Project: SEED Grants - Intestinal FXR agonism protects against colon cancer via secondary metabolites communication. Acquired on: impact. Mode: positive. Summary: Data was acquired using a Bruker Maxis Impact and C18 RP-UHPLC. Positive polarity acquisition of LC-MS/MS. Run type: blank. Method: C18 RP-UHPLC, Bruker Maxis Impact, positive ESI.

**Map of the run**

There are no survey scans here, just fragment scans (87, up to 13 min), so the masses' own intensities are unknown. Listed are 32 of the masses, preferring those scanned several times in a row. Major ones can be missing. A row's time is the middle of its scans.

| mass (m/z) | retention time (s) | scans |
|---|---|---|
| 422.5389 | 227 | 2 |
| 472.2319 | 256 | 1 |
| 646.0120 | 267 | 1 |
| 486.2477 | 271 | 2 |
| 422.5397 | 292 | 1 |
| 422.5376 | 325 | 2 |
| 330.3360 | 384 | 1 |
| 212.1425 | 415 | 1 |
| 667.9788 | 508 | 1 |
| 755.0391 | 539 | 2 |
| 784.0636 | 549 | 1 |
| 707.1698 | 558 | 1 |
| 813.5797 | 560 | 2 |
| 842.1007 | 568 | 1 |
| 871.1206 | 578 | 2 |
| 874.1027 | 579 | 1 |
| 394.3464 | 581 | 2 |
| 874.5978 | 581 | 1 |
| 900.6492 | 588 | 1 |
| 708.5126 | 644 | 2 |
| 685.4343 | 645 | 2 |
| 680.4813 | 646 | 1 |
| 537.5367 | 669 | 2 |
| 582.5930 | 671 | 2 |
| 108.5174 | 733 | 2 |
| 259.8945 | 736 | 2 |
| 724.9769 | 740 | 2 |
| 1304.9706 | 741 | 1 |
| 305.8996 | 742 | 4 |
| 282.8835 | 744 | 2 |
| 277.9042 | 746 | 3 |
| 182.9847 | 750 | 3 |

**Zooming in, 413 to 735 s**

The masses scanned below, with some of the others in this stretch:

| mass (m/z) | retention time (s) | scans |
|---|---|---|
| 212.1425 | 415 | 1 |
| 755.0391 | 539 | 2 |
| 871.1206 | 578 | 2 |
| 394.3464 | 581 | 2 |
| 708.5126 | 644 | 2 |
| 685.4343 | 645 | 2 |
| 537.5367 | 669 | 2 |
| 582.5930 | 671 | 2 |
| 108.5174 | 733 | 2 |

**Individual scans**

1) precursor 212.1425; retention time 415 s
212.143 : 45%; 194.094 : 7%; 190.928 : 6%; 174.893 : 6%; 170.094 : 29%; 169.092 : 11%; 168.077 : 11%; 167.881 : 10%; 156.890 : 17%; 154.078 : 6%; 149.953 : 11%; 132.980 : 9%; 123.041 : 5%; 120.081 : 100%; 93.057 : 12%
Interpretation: C15H18N+; most likely C15H17N as [M+H]+. No structure assigned.
Fragment ions:
- 93.057: C6H7N+•
- 120.081: C8H10N+ loss of C7H8
- 212.143: C15H18N+ precursor

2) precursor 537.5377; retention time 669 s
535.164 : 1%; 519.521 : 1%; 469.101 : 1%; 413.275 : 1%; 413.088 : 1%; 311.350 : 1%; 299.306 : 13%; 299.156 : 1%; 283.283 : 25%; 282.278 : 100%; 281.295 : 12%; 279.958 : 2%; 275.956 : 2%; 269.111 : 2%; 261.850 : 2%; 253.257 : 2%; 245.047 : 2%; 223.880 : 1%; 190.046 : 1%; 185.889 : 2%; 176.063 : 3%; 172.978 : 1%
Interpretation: C34H69N2O2+; most likely C34H68N2O2 as [M+H]+. No structure assigned. This scan alone may not settle the call.
Fragment ions:
- 281.295: C18H37N2+
- 282.278: C18H36NO+
- 299.306: C18H39N2O+
Chance of each structure for C34H68N2O2 [M+H]+:
- 36% N-[2-(hexadecanoylamino)ethyl]hexadecanamide, CCCCCCCCCCCCCCCC(=O)NCCNC(=O)CCCCCCCCCCCCCCC
- 64% none of these

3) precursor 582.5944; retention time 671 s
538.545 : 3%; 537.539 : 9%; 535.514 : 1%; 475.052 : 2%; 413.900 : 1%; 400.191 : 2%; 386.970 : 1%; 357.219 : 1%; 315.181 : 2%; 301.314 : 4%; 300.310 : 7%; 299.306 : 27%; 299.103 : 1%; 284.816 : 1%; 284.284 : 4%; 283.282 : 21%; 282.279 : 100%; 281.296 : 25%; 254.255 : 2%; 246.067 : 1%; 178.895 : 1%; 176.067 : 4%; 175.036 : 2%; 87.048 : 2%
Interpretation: [M+NH4]+ of C36H72N2O2; a weak lead is N-[2-(hexadecanoylamino)ethyl]octadecanamide, CCCCCCCCCCCCCCCCCC(=O)NCCNC(=O)CCCCCCCCCCCCCCC or something close to it. This scan alone may not settle the call.
Fragment ions:
- 281.296: C18H37N2+
- 282.279: C18H36NO+
- 299.306: C18H39N2O+

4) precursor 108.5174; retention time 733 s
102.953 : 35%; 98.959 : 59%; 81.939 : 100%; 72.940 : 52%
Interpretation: Reads as inorganic or metal-containing ion.

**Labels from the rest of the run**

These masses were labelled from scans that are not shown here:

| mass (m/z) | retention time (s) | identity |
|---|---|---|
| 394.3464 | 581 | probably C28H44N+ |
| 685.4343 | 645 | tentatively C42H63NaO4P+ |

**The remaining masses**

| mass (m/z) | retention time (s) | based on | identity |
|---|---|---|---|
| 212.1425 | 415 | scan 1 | probably C15H17N [M+H]+ |
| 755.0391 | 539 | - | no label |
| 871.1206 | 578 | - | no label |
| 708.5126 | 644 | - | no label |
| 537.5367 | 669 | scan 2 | probably C34H68N2O2 [M+H]+ |
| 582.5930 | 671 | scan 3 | tentatively N-[2-(hexadecanoylamino)ethyl]octadecanamide or an isomer, C36H72N2O2 [M+NH4]+, usually a lab contaminant |
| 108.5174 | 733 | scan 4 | probably an inorganic or metal-containing ion |